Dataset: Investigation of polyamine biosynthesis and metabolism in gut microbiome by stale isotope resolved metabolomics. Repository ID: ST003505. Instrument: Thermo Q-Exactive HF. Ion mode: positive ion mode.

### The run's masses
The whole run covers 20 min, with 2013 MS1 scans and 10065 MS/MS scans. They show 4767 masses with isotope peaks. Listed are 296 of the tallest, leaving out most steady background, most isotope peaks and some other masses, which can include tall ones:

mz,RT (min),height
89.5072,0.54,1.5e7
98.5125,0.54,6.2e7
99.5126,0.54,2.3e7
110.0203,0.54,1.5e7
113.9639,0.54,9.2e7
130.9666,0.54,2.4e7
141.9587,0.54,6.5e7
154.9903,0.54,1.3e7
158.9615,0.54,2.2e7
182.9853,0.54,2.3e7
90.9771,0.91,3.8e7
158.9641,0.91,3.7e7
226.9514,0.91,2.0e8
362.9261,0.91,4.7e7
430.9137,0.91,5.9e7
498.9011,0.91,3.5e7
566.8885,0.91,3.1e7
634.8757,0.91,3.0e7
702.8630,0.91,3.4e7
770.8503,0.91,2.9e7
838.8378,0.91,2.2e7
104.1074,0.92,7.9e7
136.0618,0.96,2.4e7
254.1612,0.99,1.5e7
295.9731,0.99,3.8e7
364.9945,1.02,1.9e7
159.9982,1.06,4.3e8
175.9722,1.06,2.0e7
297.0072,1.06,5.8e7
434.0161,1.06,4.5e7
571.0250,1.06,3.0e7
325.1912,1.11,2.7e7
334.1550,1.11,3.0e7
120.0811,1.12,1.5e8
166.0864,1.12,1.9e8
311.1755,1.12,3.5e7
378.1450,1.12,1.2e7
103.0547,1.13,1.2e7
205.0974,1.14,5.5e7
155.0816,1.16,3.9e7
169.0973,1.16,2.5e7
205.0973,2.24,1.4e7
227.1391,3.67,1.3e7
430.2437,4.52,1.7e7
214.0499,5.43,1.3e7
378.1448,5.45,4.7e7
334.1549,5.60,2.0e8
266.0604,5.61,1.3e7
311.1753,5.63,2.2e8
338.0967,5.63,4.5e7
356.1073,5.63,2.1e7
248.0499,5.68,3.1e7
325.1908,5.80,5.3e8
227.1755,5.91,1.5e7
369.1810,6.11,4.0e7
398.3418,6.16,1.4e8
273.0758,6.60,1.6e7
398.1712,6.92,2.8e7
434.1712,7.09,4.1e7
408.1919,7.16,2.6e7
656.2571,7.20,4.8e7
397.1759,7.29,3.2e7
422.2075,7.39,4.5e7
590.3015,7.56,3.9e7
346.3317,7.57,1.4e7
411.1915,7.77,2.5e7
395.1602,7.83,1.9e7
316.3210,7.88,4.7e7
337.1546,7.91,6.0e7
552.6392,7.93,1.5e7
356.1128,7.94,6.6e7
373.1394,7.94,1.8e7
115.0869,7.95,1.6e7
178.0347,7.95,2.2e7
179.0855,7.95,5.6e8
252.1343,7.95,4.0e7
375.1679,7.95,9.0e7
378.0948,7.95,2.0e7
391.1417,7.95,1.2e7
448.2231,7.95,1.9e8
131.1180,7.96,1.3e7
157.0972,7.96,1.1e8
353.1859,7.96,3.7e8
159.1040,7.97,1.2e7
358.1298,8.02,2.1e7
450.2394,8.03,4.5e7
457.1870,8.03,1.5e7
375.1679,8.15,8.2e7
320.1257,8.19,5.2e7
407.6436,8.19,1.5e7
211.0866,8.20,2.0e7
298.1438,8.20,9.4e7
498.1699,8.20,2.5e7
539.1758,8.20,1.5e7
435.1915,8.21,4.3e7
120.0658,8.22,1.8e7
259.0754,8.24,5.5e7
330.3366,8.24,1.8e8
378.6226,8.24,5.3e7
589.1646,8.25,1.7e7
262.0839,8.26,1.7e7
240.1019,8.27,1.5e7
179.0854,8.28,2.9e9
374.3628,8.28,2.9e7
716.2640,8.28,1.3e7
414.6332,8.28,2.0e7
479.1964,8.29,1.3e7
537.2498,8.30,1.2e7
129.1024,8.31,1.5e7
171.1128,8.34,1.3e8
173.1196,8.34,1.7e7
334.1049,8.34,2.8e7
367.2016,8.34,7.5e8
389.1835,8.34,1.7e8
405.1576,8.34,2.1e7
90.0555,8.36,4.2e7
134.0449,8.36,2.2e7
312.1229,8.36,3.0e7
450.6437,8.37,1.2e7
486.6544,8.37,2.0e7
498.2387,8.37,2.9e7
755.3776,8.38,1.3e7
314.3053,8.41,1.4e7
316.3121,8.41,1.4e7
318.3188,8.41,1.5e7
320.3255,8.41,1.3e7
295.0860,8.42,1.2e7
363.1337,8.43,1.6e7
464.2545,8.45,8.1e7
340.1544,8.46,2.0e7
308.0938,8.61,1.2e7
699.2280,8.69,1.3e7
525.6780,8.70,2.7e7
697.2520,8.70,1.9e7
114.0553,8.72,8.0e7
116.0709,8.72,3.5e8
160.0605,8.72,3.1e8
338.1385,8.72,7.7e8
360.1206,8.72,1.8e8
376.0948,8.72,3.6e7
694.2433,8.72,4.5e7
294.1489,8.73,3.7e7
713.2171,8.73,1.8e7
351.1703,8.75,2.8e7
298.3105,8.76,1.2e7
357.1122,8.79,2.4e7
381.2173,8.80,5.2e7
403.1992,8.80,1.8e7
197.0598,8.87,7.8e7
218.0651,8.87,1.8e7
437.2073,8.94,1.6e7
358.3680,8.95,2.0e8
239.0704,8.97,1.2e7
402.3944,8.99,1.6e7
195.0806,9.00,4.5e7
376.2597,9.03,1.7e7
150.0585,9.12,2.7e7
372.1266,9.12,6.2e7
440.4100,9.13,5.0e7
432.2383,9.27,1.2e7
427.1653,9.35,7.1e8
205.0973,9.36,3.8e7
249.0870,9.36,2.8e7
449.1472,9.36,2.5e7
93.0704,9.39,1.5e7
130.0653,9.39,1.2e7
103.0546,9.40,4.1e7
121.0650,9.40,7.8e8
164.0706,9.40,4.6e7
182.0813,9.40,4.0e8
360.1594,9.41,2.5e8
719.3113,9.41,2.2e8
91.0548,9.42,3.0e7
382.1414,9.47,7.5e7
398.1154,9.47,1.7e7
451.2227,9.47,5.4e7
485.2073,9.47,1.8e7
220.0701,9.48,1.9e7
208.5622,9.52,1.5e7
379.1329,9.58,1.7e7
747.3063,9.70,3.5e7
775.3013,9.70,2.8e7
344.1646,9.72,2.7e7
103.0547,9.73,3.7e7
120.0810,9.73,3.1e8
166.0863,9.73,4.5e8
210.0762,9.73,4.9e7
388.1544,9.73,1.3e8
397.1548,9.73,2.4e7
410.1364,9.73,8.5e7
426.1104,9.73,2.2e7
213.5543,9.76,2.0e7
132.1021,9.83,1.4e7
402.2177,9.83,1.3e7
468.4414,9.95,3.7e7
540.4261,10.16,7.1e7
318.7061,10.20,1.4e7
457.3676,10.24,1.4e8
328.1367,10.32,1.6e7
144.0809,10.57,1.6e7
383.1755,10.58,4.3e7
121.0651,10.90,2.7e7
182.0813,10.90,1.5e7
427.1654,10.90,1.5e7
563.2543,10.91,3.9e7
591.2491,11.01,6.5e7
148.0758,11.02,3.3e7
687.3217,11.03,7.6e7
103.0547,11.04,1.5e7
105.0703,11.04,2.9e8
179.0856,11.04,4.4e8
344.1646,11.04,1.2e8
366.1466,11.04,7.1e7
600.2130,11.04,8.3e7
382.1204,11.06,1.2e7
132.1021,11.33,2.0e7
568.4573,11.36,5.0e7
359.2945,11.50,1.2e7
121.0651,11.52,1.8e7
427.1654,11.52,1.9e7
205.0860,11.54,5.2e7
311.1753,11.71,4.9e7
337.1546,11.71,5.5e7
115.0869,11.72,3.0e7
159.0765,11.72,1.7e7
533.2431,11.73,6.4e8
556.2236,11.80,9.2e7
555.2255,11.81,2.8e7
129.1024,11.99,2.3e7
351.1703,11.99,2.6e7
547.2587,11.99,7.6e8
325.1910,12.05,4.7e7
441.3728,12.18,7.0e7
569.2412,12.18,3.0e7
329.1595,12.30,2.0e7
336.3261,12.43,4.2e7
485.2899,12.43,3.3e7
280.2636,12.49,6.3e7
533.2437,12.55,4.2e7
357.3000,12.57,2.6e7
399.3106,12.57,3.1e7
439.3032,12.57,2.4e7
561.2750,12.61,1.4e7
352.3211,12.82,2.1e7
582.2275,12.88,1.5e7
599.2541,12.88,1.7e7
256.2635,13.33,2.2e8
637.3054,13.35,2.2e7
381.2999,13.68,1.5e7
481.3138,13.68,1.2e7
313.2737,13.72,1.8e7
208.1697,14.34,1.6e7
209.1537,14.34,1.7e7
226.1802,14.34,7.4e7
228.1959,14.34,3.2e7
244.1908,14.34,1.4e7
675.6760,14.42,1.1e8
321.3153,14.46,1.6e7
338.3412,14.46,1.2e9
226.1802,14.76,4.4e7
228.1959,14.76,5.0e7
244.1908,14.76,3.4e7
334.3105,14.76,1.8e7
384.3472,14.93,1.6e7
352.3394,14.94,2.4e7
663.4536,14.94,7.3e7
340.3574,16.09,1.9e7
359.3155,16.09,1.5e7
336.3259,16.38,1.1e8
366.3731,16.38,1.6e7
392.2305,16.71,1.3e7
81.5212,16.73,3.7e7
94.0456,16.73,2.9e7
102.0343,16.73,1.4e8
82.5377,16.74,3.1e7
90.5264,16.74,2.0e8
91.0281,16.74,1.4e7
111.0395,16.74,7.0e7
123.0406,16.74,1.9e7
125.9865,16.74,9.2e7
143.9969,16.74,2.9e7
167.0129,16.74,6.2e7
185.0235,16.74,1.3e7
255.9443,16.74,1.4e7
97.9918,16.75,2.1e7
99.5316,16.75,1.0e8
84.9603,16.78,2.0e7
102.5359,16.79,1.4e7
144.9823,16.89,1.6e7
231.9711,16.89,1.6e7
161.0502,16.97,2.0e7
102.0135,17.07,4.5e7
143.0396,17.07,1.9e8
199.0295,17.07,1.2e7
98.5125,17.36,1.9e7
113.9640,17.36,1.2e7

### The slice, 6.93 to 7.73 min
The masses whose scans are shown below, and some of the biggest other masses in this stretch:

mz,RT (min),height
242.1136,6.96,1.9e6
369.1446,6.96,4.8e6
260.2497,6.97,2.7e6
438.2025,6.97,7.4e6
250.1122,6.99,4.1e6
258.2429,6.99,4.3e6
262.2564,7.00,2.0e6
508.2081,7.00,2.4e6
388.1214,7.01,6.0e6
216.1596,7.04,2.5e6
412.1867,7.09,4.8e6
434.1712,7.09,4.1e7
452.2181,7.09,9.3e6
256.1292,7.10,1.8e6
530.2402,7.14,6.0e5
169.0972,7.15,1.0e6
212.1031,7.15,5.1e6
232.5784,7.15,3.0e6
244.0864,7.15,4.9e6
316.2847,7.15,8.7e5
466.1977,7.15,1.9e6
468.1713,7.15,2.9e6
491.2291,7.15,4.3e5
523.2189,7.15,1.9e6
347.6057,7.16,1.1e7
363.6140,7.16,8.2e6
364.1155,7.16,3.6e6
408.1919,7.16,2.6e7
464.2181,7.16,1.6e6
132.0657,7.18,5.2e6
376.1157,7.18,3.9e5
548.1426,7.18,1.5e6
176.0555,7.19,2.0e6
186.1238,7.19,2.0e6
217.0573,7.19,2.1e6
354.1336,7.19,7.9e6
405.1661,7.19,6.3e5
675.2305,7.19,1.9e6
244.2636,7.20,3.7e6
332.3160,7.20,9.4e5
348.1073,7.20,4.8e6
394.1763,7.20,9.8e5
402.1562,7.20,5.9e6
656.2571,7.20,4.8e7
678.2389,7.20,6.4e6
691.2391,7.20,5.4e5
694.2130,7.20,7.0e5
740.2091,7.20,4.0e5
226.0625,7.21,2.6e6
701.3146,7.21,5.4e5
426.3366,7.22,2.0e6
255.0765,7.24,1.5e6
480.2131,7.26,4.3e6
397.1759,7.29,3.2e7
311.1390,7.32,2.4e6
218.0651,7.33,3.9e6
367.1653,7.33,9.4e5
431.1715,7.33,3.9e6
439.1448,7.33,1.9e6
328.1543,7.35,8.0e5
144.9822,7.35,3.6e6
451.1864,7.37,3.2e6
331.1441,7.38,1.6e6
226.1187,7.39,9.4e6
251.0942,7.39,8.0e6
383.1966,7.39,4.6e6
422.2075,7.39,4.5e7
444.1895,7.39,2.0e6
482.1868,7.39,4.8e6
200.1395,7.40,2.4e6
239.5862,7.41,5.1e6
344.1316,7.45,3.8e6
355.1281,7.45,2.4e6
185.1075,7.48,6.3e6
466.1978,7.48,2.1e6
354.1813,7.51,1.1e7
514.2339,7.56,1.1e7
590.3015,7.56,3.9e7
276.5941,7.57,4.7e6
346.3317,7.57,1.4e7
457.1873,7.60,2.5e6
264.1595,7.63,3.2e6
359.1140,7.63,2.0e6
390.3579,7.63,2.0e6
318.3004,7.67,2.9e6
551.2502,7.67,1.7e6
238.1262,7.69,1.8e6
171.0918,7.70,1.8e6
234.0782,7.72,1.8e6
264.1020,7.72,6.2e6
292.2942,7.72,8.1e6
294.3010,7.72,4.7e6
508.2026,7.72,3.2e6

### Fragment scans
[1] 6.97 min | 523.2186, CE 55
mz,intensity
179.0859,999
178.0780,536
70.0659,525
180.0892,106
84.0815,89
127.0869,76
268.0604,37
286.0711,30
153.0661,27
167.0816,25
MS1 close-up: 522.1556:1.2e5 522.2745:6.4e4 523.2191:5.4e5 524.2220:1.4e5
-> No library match. Formula: undetermined. Low-mass fragments fit 127.0869 C6H11N2O+, 84.0815 C5H10N+, 70.0659 C4H8N+.

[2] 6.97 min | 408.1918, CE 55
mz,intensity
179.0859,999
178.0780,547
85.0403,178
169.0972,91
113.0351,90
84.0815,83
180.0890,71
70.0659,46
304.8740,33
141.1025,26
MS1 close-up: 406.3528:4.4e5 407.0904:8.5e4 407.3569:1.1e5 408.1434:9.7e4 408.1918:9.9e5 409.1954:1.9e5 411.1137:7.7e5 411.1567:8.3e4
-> C23H26N3O4+; most likely C23H25N3O4 as [M+H]+. No structure assigned. Estimated probability 0.73. Class: Fluorenes.
Peak formulas, by exact mass:
  m/z 70.0659 C4H8N+
  m/z 84.0815 C5H10N+
  m/z 85.0403 C3H5N2O+
  m/z 113.0351 C4H5N2O2+
  m/z 169.0972 C8H13N2O2+
  m/z 178.0780 C14H10+•
  m/z 179.0859 C14H11+
Candidates for C23H25N3O4 [M+H]+, with the chance of each:
  O=C1CNC(=O)C(CCCCNC(=O)OCC2c3ccccc3-c3ccccc32)N1, p=0.42
  none of these, p=0.58

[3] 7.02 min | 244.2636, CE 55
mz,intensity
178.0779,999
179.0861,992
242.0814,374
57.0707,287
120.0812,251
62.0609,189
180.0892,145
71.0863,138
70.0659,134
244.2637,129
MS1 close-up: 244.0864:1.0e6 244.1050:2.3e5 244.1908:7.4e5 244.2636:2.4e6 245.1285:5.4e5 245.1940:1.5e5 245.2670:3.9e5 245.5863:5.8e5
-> Ion formula probably C15H34NO+. This spectrum alone may not be enough to confirm it. Some main peaks are unassigned, so the spectrum may be mixed.

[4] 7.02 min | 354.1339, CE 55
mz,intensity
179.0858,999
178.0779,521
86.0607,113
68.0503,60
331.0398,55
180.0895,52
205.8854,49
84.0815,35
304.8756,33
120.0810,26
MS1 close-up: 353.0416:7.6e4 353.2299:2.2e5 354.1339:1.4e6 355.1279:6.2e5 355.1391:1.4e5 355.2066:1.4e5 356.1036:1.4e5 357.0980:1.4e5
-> Ion formula C20H20NO5+; adduct and structure open. Estimated probability 0.99. Class: Fluorenes.
Peak formulas, by exact mass:
  m/z 68.0503 C4H6N+
  m/z 86.0607 C4H8NO+
  m/z 178.0779 C14H10+•
  m/z 179.0858 C14H11+

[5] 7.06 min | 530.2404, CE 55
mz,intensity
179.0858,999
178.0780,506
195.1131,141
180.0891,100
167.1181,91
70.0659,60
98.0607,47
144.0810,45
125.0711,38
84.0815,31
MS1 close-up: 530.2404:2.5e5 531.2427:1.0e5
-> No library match. Tentative formulas, best first: C29H32N5O5+, score 0.23. Low-mass fragments fit 167.1181 C9H15N2O+, 70.0659 C4H8N+.

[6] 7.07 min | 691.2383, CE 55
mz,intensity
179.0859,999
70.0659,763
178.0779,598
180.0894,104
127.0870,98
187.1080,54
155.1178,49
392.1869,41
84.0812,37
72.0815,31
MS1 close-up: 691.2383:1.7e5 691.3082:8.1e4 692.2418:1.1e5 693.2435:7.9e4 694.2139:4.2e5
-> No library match. Formula: undetermined. Low-mass fragments fit 127.0870 C6H11N2O+, 70.0659 C4H8N+.

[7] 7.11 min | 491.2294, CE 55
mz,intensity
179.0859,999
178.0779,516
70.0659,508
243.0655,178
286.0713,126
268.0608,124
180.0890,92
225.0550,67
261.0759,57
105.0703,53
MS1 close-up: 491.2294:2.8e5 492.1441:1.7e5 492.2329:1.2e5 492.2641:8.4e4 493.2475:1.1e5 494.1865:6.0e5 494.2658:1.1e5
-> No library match. Tentative formulas, best first: C27H31N4O5+, score 0.37. Low-mass fragments fit 105.0703 C8H9+, 70.0659 C4H8N+.

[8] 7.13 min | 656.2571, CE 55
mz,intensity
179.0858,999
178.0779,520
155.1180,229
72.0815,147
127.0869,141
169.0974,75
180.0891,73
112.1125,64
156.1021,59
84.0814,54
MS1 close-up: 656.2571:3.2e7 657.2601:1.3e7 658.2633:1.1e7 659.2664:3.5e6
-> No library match. Formula: undetermined. Low-mass fragments fit 169.0974 C8H13N2O2+, 156.1021 C8H14NO2+, 155.1180 C8H15N2O+, 127.0869 C6H11N2O+, 112.1125 C7H14N+, 84.0814 C5H10N+, 72.0815 C4H10N+.

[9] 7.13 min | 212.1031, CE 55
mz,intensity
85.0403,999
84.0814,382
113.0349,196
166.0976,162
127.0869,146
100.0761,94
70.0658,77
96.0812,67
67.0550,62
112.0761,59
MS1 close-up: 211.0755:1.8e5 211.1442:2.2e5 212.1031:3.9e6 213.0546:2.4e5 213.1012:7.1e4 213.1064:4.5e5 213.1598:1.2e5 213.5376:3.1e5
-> Ion formula C9H14N3O3+; adduct and structure open. Estimated probability 0.98.
Peak formulas, by exact mass:
  m/z 67.0550 C5H7+
  m/z 70.0658 C4H8N+
  m/z 84.0814 C5H10N+
  m/z 85.0403 C3H5N2O+
  m/z 96.0812 C6H10N+
  m/z 100.0761 C5H10NO+
  m/z 112.0761 C6H10NO+
  m/z 113.0349 C4H5N2O2+ (C5H9NO lost)
  m/z 127.0869 C6H11N2O+ (C3H3NO2 lost)
  m/z 166.0976 C8H12N3O+ (CH2O2 lost)

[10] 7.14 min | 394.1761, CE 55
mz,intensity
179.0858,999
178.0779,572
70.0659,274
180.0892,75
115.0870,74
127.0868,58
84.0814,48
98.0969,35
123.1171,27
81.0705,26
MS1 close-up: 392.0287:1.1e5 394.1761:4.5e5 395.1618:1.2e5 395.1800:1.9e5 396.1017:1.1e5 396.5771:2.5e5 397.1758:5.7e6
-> C22H24N3O4+; most likely C22H23N3O4 as [M+H]+. No structure assigned. Estimated probability 0.81.
Peak formulas, by exact mass:
  m/z 70.0659 C4H8N+
  m/z 84.0814 C5H10N+
  m/z 115.0870 C5H11N2O+
  m/z 127.0868 C6H11N2O+
  m/z 178.0779 C14H10+•
  m/z 179.0858 C14H11+
Candidates, with the chance of each:
  NC(=O)C1CCCN1C(=O)CNC(=O)OCC1c2ccccc2-c2ccccc21 as [M+H]+ (in silico), p=0.11
  CNC(=O)NCCCC(NC(=O)OCC1c2ccccc2-c2ccccc21)C(=O)O as [M+H-H2O]+, p=0.07
  none of these, p=0.82

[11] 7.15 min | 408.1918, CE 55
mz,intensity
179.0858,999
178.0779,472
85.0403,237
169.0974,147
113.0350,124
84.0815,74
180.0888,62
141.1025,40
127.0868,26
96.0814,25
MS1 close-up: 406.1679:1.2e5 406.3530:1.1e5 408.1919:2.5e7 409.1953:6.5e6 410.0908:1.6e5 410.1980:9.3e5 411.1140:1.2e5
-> C23H26N3O4+; most likely C23H25N3O4 as [M+H]+. No structure assigned. Estimated probability 0.73. Class: Fluorenes.
Peak formulas, by exact mass:
  m/z 84.0815 C5H10N+
  m/z 85.0403 C3H5N2O+
  m/z 113.0350 C4H5N2O2+
  m/z 141.1025 C7H13N2O+
  m/z 169.0974 C8H13N2O2+
  m/z 178.0779 C14H10+•
  m/z 179.0858 C14H11+
Candidates for C23H25N3O4 [M+H]+, with the chance of each:
  O=C1CNC(=O)C(CCCCNC(=O)OCC2c3ccccc3-c3ccccc32)N1, p=0.42
  none of these, p=0.58

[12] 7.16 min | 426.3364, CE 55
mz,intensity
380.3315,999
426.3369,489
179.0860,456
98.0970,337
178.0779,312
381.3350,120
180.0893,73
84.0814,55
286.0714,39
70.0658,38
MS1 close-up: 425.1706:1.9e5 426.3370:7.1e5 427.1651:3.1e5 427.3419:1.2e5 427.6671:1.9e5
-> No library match. Formula: undetermined. Mass differences fit CH2O2 to 380.3315. Low-mass fragments fit 98.0970 C6H12N+, 84.0814 C5H10N+.

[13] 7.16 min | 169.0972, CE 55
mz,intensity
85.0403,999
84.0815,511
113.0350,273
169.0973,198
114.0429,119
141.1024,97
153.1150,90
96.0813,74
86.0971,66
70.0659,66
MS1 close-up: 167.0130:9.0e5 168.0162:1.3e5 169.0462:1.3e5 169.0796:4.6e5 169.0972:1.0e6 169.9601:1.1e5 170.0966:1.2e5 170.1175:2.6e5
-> Appears at about the same time as scan 11, which has this ion among its fragments, so it may be a piece formed before the scan. From this scan alone: C8H13N2O2+; most likely C8H12N2O2 as [M+H]+. No structure assigned. Estimated probability 0.90.
Peak formulas, by exact mass:
  m/z 70.0659 C4H8N+ (C4H5NO2 lost)
  m/z 84.0815 C5H10N+ (C3H3NO2 lost)
  m/z 85.0403 C3H5N2O+ (C5H8O lost)
  m/z 86.0971 C5H12N+ (C3HNO2 lost)
  m/z 96.0813 C6H10N+ (C2H3NO2 lost)
  m/z 113.0350 C4H5N2O2+ (C4H8 lost)
  m/z 141.1024 C7H13N2O+ (CO lost)
  m/z 169.0973 C8H13N2O2+ (precursor)
Candidates for C8H12N2O2 [M+H]+, with the chance of each:
  C=C(C)CC1NC(=O)CNC1=O (in silico), p=0.06
  CC1CCN2C(=O)CNC(=O)C12, p=0.04
  none of these, p=0.90

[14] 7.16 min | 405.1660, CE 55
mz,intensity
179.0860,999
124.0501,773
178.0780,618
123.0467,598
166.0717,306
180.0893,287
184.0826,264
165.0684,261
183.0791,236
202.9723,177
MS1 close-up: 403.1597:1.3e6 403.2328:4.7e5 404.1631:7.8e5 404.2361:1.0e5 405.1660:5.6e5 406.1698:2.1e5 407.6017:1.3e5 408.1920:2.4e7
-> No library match. Formula: undetermined.

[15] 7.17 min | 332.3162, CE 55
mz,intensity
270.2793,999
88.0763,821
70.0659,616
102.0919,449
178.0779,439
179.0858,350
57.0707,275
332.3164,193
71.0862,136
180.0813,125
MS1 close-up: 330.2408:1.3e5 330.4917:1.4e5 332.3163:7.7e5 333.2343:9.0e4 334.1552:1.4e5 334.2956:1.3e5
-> Ion formula C19H42NO3+; adduct and structure open. Estimated probability 0.94.
Peak formulas, by exact mass:
  m/z 57.0707 C4H9+
  m/z 71.0862 C5H11+
  m/z 270.2793 C17H36NO+ (C2H6O2 lost)
  m/z 332.3164 C19H42NO3+ (precursor)

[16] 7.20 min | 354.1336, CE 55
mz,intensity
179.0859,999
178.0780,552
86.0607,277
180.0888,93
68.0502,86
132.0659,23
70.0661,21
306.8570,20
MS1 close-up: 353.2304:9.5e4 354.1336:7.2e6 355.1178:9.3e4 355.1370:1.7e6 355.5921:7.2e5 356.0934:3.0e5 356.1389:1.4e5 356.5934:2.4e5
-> Ion formula C20H20NO5+; adduct and structure open. Estimated probability 0.99. Class: Fluorenes.
Peak formulas, by exact mass:
  m/z 68.0502 C4H6N+
  m/z 86.0607 C4H8NO+
  m/z 178.0780 C14H10+•
  m/z 179.0859 C14H11+

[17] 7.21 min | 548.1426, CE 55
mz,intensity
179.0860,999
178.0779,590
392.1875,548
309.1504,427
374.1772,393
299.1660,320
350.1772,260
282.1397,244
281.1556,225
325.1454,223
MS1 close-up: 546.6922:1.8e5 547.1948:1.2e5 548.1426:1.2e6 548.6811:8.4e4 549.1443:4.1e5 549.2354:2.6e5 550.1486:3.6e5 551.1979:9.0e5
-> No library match. Formula: undetermined.

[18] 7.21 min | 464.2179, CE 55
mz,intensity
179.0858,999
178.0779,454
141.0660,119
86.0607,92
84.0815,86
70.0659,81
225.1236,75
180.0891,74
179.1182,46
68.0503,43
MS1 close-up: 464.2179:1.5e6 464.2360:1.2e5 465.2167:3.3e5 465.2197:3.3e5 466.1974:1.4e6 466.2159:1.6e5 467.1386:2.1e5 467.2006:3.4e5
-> Ion formula probably C26H30N3O5+. Estimated probability 0.65.
Peak formulas, by exact mass:
  m/z 68.0503 C4H6N+
  m/z 70.0659 C4H8N+
  m/z 84.0815 C5H10N+
  m/z 86.0607 C4H8NO+
  m/z 141.0660 C6H9N2O2+
  m/z 178.0779 C14H10+•
  m/z 179.0858 C14H11+
  m/z 179.1182 C10H15N2O+
  m/z 225.1236 C11H17N2O3+

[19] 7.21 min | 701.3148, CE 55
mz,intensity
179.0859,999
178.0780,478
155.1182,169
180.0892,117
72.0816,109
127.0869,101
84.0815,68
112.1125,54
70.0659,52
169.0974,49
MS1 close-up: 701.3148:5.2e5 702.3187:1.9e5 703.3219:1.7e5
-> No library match. Formula: undetermined. Low-mass fragments fit 155.1182 C8H15N2O+, 127.0869 C6H11N2O+, 112.1125 C7H14N+, 84.0815 C5H10N+, 72.0816 C4H10N+.

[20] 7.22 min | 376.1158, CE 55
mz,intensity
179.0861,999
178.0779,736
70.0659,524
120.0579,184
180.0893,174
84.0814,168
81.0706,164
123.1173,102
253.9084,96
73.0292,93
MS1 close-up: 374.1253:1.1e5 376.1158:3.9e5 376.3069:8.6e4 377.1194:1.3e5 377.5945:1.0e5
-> [M+Na]+ of C20H19NO5; a weak lead is Fmoc-cis-hyp-oh, O=C(O)C1CC(O)CN1C(=O)OCC1c2ccccc2-c2ccccc21 or something close to it. Another ion of the same compound would help confirm this. Estimated probability 0.51.
Peak formulas, by exact mass:
  m/z 70.0659 C4H8N+
  m/z 73.0292 C3H5O2+
  m/z 81.0706 C6H9+
  m/z 84.0814 C5H10N+
  m/z 120.0579 C8H8O+•
  m/z 178.0779 C14H10+•
  m/z 179.0861 C14H11+

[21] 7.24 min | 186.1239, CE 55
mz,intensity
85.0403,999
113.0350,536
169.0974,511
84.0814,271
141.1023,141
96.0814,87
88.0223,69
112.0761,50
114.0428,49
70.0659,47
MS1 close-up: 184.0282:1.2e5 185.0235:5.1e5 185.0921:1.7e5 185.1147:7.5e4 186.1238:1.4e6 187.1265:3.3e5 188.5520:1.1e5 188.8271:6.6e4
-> Ion formula C8H16N3O2+; adduct and structure open. Estimated probability 0.99. Class: Carboxylic acids and derivatives.
Peak formulas, by exact mass:
  m/z 70.0659 C4H8N+
  m/z 84.0814 C5H10N+
  m/z 85.0403 C3H5N2O+
  m/z 96.0814 C6H10N+ (C2H6N2O2 lost)
  m/z 112.0761 C6H10NO+ (C2H6N2O lost)
  m/z 113.0350 C4H5N2O2+ (C4H11N lost)
  m/z 141.1023 C7H13N2O+ (CH3NO lost)
  m/z 169.0974 C8H13N2O2+ (NH3 lost)
Candidates for C8H15N3O2 [M+H]+, with the chance of each:
  NCCCCC1NC(=O)CNC1=O, p=0.34
  none of these, p=0.66

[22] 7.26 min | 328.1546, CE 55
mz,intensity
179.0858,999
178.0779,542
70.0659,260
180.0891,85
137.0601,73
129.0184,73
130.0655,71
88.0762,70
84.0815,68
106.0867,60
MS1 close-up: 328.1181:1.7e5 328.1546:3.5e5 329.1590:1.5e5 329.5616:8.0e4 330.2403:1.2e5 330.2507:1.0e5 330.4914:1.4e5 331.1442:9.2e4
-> C19H22NO4+; most likely C19H21NO4 as [M+H]+. No structure assigned. Estimated probability 0.94. Class: Fluorenes.
Peak formulas, by exact mass:
  m/z 70.0659 C4H8N+
  m/z 84.0815 C5H10N+
  m/z 88.0762 C4H10NO+
  m/z 106.0867 C4H12NO2+
  m/z 129.0184 C5H5O4+
  m/z 130.0655 C9H8N+
  m/z 137.0601 C8H9O2+
  m/z 178.0779 C14H10+•
  m/z 179.0858 C14H11+
Candidates for C19H21NO4 [M+H]+, with the chance of each:
  CC(O)C(CO)NC(=O)OCC1c2ccccc2-c2ccccc21, p=0.45
  9H-fluoren-9-ylmethyl N,N-bis(2-hydroxyethyl)carbamate, O=C(OCC1c2ccccc2-c2ccccc21)N(CCO)CCO, p=0.21
  none of these, p=0.34

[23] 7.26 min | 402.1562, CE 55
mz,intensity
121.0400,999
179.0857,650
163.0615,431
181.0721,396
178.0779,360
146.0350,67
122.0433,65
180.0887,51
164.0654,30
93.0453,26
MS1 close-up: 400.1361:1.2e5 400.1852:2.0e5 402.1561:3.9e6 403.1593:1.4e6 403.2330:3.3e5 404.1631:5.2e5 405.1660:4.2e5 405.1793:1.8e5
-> C22H20N5O3+; most likely C22H19N5O3 as [M+H]+. No structure assigned. Estimated probability 0.73.
Peak formulas, by exact mass:
  m/z 121.0400 C6H5N2O+
  m/z 146.0350 C7H4N3O+
  m/z 163.0615 C7H7N4O+
  m/z 178.0779 C14H10+•
  m/z 179.0857 C14H11+
  m/z 181.0721 C7H9N4O2+
Candidates for C22H19N5O3 [M+H]+, with the chance of each:
  Nc1nc2[nH]cc(CNC(=O)OCC3c4ccccc4-c4ccccc43)c2c(=O)[nH]1 (in silico), p=0.15
  none of these, p=0.85

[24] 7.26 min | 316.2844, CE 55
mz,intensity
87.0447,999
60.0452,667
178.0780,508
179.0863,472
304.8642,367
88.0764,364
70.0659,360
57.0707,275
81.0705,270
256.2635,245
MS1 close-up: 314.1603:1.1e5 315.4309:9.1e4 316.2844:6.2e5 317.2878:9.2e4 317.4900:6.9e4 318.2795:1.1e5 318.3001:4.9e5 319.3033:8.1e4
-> Ion formula C18H38NO3+; adduct and structure open. Estimated probability 0.96.
Peak formulas, by exact mass:
  m/z 57.0707 C4H9+
  m/z 60.0452 C2H6NO+
  m/z 70.0659 C4H8N+
  m/z 81.0705 C6H9+
  m/z 87.0447 C4H7O2+
  m/z 88.0764 C4H10NO+

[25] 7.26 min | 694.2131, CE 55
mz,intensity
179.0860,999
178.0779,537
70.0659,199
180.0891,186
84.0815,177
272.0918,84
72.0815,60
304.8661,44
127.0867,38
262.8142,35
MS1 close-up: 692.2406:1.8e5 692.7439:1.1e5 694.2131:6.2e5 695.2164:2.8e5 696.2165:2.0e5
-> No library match. Formula: undetermined. Low-mass fragments fit 84.0815 C5H10N+, 72.0815 C4H10N+.

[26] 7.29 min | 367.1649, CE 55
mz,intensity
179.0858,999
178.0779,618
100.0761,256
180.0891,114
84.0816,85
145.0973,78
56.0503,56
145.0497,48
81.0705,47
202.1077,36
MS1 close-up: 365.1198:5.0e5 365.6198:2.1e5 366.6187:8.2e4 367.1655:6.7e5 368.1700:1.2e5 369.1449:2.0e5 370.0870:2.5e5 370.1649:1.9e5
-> C21H23N2O4+; most likely C21H22N2O4 as [M+H]+. No structure assigned. Estimated probability 0.71. Class: Fluorenes.
Peak formulas, by exact mass:
  m/z 56.0503 C3H6N+
  m/z 81.0705 C6H9+
  m/z 84.0816 C5H10N+
  m/z 100.0761 C5H10NO+
  m/z 145.0497 C6H9O4+
  m/z 145.0973 C6H13N2O2+
  m/z 178.0779 C14H10+•
  m/z 179.0858 C14H11+

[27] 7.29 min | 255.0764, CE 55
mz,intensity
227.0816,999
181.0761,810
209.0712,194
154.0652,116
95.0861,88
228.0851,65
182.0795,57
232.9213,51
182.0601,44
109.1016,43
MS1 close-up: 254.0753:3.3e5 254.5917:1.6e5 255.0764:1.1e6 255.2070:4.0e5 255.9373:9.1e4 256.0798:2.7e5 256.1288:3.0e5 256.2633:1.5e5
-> C14H11N2O3+; most likely C14H10N2O3 as [M+H]+. No structure assigned. Estimated probability 0.96.
Peak formulas, by exact mass:
  m/z 154.0652 C11H8N+
  m/z 181.0761 C12H9N2+ (C2H2O3 lost)
  m/z 182.0601 C12H8NO+ (C2H3NO2 lost)
  m/z 209.0712 C13H9N2O+ (CH2O2 lost)
  m/z 227.0816 C13H11N2O2+ (CO lost)
Candidates for C14H10N2O3 [M+H]+, with the chance of each:
  9H-Pyrido(3,4-b)indole-3-carboxylic acid, 1-acetyl-, CC(=O)c1nc(C(=O)O)cc2c1[nH]c1ccccc12, p=0.15
  O=C(O)c1cc2c([nH]c3ccccc32)c(C=CO)n1 (in silico), p=0.10
  none of these, p=0.75

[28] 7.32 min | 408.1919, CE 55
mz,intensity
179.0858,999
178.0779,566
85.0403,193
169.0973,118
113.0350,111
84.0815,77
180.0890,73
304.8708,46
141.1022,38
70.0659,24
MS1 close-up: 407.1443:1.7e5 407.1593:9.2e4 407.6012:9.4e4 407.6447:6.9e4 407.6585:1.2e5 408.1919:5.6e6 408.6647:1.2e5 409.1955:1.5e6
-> C23H26N3O4+; most likely C23H25N3O4 as [M+H]+. No structure assigned. Estimated probability 0.73. Class: Fluorenes.
Peak formulas, by exact mass:
  m/z 84.0815 C5H10N+
  m/z 85.0403 C3H5N2O+
  m/z 113.0350 C4H5N2O2+
  m/z 169.0973 C8H13N2O2+
  m/z 178.0779 C14H10+•
  m/z 179.0858 C14H11+
Candidates for C23H25N3O4 [M+H]+, with the chance of each:
  O=C1CNC(=O)C(CCCCNC(=O)OCC2c3ccccc3-c3ccccc32)N1, p=0.42
  none of these, p=0.58

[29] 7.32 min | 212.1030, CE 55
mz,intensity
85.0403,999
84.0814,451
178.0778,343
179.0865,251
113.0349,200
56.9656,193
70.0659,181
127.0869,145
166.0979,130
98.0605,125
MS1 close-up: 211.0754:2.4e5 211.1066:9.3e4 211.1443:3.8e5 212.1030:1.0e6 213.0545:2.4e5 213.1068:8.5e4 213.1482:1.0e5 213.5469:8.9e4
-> Ion formula C9H14N3O3+; adduct and structure open. Estimated probability 0.98.
Peak formulas, by exact mass:
  m/z 70.0659 C4H8N+
  m/z 84.0814 C5H10N+
  m/z 85.0403 C3H5N2O+
  m/z 98.0605 C5H8NO+
  m/z 113.0349 C4H5N2O2+ (C5H9NO lost)
  m/z 127.0869 C6H11N2O+ (C3H3NO2 lost)
  m/z 166.0979 C8H12N3O+ (CH2O2 lost)

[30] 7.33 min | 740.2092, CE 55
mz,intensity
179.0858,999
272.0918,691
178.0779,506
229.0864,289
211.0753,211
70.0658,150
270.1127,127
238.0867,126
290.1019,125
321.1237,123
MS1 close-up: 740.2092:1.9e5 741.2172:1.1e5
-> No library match. Formula: undetermined. Low-mass fragments fit 70.0658 C4H8N+.

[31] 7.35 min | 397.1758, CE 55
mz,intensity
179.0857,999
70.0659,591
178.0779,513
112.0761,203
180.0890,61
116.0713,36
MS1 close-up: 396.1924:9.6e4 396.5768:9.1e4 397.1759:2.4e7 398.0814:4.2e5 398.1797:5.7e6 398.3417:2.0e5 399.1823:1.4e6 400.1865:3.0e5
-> [M+H]+ of C22H24N2O5; a weak lead is CC(=O)NCCCC(NC(=O)OCC1c2ccccc2-c2ccccc21)C(=O)O or something close to it. Estimated probability 0.51. Class: Fluorenes.
Peak formulas, by exact mass:
  m/z 70.0659 C4H8N+
  m/z 112.0761 C6H10NO+
  m/z 178.0779 C14H10+•
  m/z 179.0857 C14H11+
Candidates for C22H24N2O5 [M+H]+, with the chance of each:
  CC(=O)NCCCC(NC(=O)OCC1c2ccccc2-c2ccccc21)C(=O)O, p=0.14
  CC(=O)NC(CCCNC(=O)OCC1c2ccccc2-c2ccccc21)C(=O)O (in silico), p=0.05
  none of these, p=0.81

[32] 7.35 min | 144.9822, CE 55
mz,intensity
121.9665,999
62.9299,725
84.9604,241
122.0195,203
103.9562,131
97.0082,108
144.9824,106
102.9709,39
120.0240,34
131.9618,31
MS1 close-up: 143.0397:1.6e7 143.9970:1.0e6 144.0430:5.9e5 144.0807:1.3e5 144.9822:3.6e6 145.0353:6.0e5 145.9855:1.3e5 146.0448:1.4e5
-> Reads as inorganic or metal-containing ion. Estimated probability 0.80.

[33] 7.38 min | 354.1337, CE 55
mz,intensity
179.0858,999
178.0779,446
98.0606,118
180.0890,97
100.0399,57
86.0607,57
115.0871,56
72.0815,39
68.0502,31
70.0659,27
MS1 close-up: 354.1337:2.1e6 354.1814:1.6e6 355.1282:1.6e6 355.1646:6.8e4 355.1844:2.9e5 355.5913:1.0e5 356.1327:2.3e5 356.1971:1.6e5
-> Appears at about the same time as scan 20, and the two masses fit one molecule, C20H19NO5, as [M+Na]+ there and [M+H]+ here. So this ion is probably C20H20NO5+.
Peak formulas, by exact mass:
  m/z 86.0607 C4H8NO+
  m/z 98.0606 C5H8NO+
  m/z 100.0399 C4H6NO2+
  m/z 178.0779 C14H10+•
  m/z 179.0858 C14H11+

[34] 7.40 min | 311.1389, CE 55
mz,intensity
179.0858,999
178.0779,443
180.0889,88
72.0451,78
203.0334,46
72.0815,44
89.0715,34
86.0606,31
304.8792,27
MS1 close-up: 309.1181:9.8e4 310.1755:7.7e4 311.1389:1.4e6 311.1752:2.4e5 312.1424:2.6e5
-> C18H19N2O3+; most likely C18H18N2O3 as [M+H]+. No structure assigned. Estimated probability 0.91. Class: Fluorenes.
Peak formulas, by exact mass:
  m/z 72.0451 C3H6NO+
  m/z 72.0815 C4H10N+
  m/z 178.0779 C14H10+•
  m/z 179.0858 C14H11+
Candidates, with the chance of each:
  9H-fluoren-9-ylmethyl N-(3-amino-3-oxopropyl)carbamate, NC(=O)CCNC(=O)OCC1c2ccccc2-c2ccccc21 as [M+H]+ (in silico), p=0.14
  9H-fluoren-9-ylmethyl 3-oxoazetidine-1-carboxylate, O=C1CN(C(=O)OCC2c3ccccc3-c3ccccc32)C1 as [M+NH4]+, p=0.05
  none of these, p=0.81

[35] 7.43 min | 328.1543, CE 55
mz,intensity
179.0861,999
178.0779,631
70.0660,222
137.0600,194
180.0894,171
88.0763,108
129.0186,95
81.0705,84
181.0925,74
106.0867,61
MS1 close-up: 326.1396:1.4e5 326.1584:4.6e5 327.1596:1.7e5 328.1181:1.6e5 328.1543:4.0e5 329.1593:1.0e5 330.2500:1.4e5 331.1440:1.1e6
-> C19H22NO4+; most likely C19H21NO4 as [M+H]+. No structure assigned. Estimated probability 0.94.
Peak formulas, by exact mass:
  m/z 70.0660 C4H8N+
  m/z 81.0705 C6H9+
  m/z 88.0763 C4H10NO+
  m/z 106.0867 C4H12NO2+
  m/z 129.0186 C5H5O4+
  m/z 137.0600 C8H9O2+
  m/z 178.0779 C14H10+•
  m/z 179.0861 C14H11+
Candidates for C19H21NO4 [M+H]+, with the chance of each:
  CC(O)C(CO)NC(=O)OCC1c2ccccc2-c2ccccc21, p=0.45
  9H-fluoren-9-ylmethyl N,N-bis(2-hydroxyethyl)carbamate, O=C(OCC1c2ccccc2-c2ccccc21)N(CCO)CCO, p=0.21
  none of these, p=0.34

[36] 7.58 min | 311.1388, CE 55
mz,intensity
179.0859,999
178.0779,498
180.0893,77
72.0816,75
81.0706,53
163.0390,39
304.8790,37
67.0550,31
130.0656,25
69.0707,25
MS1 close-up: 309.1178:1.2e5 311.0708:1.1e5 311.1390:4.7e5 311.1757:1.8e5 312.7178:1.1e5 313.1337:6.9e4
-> C18H19N2O3+; most likely C18H18N2O3 as [M+H]+. No structure assigned. Estimated probability 0.89. Class: Fluorenes.
Peak formulas, by exact mass:
  m/z 72.0816 C4H10N+
  m/z 81.0706 C6H9+
  m/z 178.0779 C14H10+•
  m/z 179.0859 C14H11+
Candidates, with the chance of each:
  9H-fluoren-9-ylmethyl N-(3-amino-3-oxopropyl)carbamate, NC(=O)CCNC(=O)OCC1c2ccccc2-c2ccccc21 as [M+H]+ (in silico), p=0.14
  9H-fluoren-9-ylmethyl 3-oxoazetidine-1-carboxylate, O=C1CN(C(=O)OCC2c3ccccc3-c3ccccc32)C1 as [M+NH4]+, p=0.05
  none of these, p=0.81

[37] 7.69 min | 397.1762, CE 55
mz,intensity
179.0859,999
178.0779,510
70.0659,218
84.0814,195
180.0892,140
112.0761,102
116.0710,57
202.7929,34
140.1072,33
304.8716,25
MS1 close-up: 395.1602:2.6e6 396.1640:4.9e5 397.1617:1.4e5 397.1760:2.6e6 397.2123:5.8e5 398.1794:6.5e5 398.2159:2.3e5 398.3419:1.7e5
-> [M+H]+ of C22H24N2O5; a weak lead is CC(=O)NCCCC(NC(=O)OCC1c2ccccc2-c2ccccc21)C(=O)O or something close to it. Estimated probability 0.51. Class: Fluorenes.
Peak formulas, by exact mass:
  m/z 70.0659 C4H8N+
  m/z 84.0814 C5H10N+
  m/z 112.0761 C6H10NO+
  m/z 116.0710 C5H10NO2+
  m/z 178.0779 C14H10+•
  m/z 179.0859 C14H11+
Candidates for C22H24N2O5 [M+H]+, with the chance of each:
  CC(=O)NCCCC(NC(=O)OCC1c2ccccc2-c2ccccc21)C(=O)O, p=0.14
  CC(=O)NC(CCCNC(=O)OCC1c2ccccc2-c2ccccc21)C(=O)O (in silico), p=0.05
  none of these, p=0.81

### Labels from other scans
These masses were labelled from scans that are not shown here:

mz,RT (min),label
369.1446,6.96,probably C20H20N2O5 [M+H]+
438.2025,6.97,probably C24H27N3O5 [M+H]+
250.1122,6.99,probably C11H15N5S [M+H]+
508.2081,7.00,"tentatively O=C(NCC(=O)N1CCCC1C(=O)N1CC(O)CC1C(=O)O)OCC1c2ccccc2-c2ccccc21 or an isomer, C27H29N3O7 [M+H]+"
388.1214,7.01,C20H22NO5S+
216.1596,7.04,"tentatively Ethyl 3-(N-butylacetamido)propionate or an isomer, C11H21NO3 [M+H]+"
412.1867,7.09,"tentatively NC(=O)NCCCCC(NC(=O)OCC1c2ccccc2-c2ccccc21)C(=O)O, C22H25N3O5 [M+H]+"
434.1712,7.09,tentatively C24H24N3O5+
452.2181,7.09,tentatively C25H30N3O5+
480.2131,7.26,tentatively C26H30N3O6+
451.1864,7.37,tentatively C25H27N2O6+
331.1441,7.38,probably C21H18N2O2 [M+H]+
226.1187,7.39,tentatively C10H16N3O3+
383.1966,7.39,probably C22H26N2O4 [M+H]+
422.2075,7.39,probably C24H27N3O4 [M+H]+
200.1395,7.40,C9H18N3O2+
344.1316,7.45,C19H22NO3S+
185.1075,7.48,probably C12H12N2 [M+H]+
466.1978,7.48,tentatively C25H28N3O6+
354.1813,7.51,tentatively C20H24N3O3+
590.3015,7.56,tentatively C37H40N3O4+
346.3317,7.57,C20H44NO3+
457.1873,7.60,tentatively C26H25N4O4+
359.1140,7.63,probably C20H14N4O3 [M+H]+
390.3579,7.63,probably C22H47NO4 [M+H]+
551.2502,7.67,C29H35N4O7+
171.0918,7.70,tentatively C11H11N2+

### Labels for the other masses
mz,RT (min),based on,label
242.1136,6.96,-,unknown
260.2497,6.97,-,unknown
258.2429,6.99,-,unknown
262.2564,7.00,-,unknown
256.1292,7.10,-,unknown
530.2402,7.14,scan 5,unknown
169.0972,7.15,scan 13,probably C8H12N2O2 [M+H]+
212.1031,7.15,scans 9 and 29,C9H14N3O3+
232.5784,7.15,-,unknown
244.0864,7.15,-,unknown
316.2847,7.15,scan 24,C18H38NO3+
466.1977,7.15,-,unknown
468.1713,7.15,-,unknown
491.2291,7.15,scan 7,unknown
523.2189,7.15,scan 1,unknown
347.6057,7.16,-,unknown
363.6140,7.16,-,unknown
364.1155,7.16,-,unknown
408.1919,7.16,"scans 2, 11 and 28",probably C23H25N3O4 [M+H]+
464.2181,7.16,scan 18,tentatively C26H30N3O5+
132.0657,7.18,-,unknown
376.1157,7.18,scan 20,"tentatively Fmoc-cis-hyp-oh or an isomer, C20H19NO5 [M+Na]+"
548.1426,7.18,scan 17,unknown
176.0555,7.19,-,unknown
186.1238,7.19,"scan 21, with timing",probably [M+NH4]+ of the molecule that gives 169.0972 (C8H12N2O2)
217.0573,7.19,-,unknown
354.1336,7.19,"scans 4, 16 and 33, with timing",probably [M+H]+ of the molecule that gives 376.1157 (tentatively Fmoc-cis-hyp-oh or an isomer)
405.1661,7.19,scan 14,unknown
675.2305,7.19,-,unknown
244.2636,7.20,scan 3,tentatively C15H34NO+ (the spectrum may be mixed)
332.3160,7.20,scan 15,C19H42NO3+
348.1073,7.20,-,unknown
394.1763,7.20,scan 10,probably C22H23N3O4 [M+H]+
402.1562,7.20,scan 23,probably C22H19N5O3 [M+H]+
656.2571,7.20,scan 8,unknown
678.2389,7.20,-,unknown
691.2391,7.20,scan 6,unknown
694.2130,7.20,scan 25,unknown
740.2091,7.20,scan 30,unknown
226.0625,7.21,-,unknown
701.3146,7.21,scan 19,unknown
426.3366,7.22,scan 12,unknown
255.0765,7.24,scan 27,probably C14H10N2O3 [M+H]+
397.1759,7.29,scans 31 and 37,"tentatively CC(=O)NCCCC(NC(=O)OCC1c2ccccc2-c2ccccc21)C(=O)O or an isomer, C22H24N2O5 [M+H]+"
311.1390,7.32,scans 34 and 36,probably C18H18N2O3 [M+H]+
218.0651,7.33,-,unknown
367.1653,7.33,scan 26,probably C21H22N2O4 [M+H]+
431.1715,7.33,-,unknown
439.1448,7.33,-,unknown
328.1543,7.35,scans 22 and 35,probably C19H21NO4 [M+H]+
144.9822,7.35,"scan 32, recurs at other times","probably an inorganic or metal-containing ion (perhaps background, or a peak's tail)"
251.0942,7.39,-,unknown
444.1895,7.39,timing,probably [M+Na]+ of the molecule that gives 422.2075 (C24H27N3O4)
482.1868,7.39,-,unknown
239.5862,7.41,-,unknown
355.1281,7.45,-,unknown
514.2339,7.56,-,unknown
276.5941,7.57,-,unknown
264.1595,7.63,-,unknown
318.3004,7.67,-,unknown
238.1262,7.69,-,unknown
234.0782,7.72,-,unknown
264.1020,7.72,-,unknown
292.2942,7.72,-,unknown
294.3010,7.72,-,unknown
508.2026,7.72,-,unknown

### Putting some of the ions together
- At 7.15 min, 2 masses probably come from one molecule, C8H12N2O2: 169.0972 [M+H]+ and 186.1238 [M+NH4]+.
- At 7.18 min, 2 masses probably come from one molecule, tentatively Fmoc-cis-hyp-oh or an isomer (C20H19NO5): 376.1157 [M+Na]+ and 354.1336 [M+H]+.
- At 7.39 min, 2 masses probably come from one molecule, C24H27N3O4: 422.2075 [M+H]+ and 444.1895 [M+Na]+.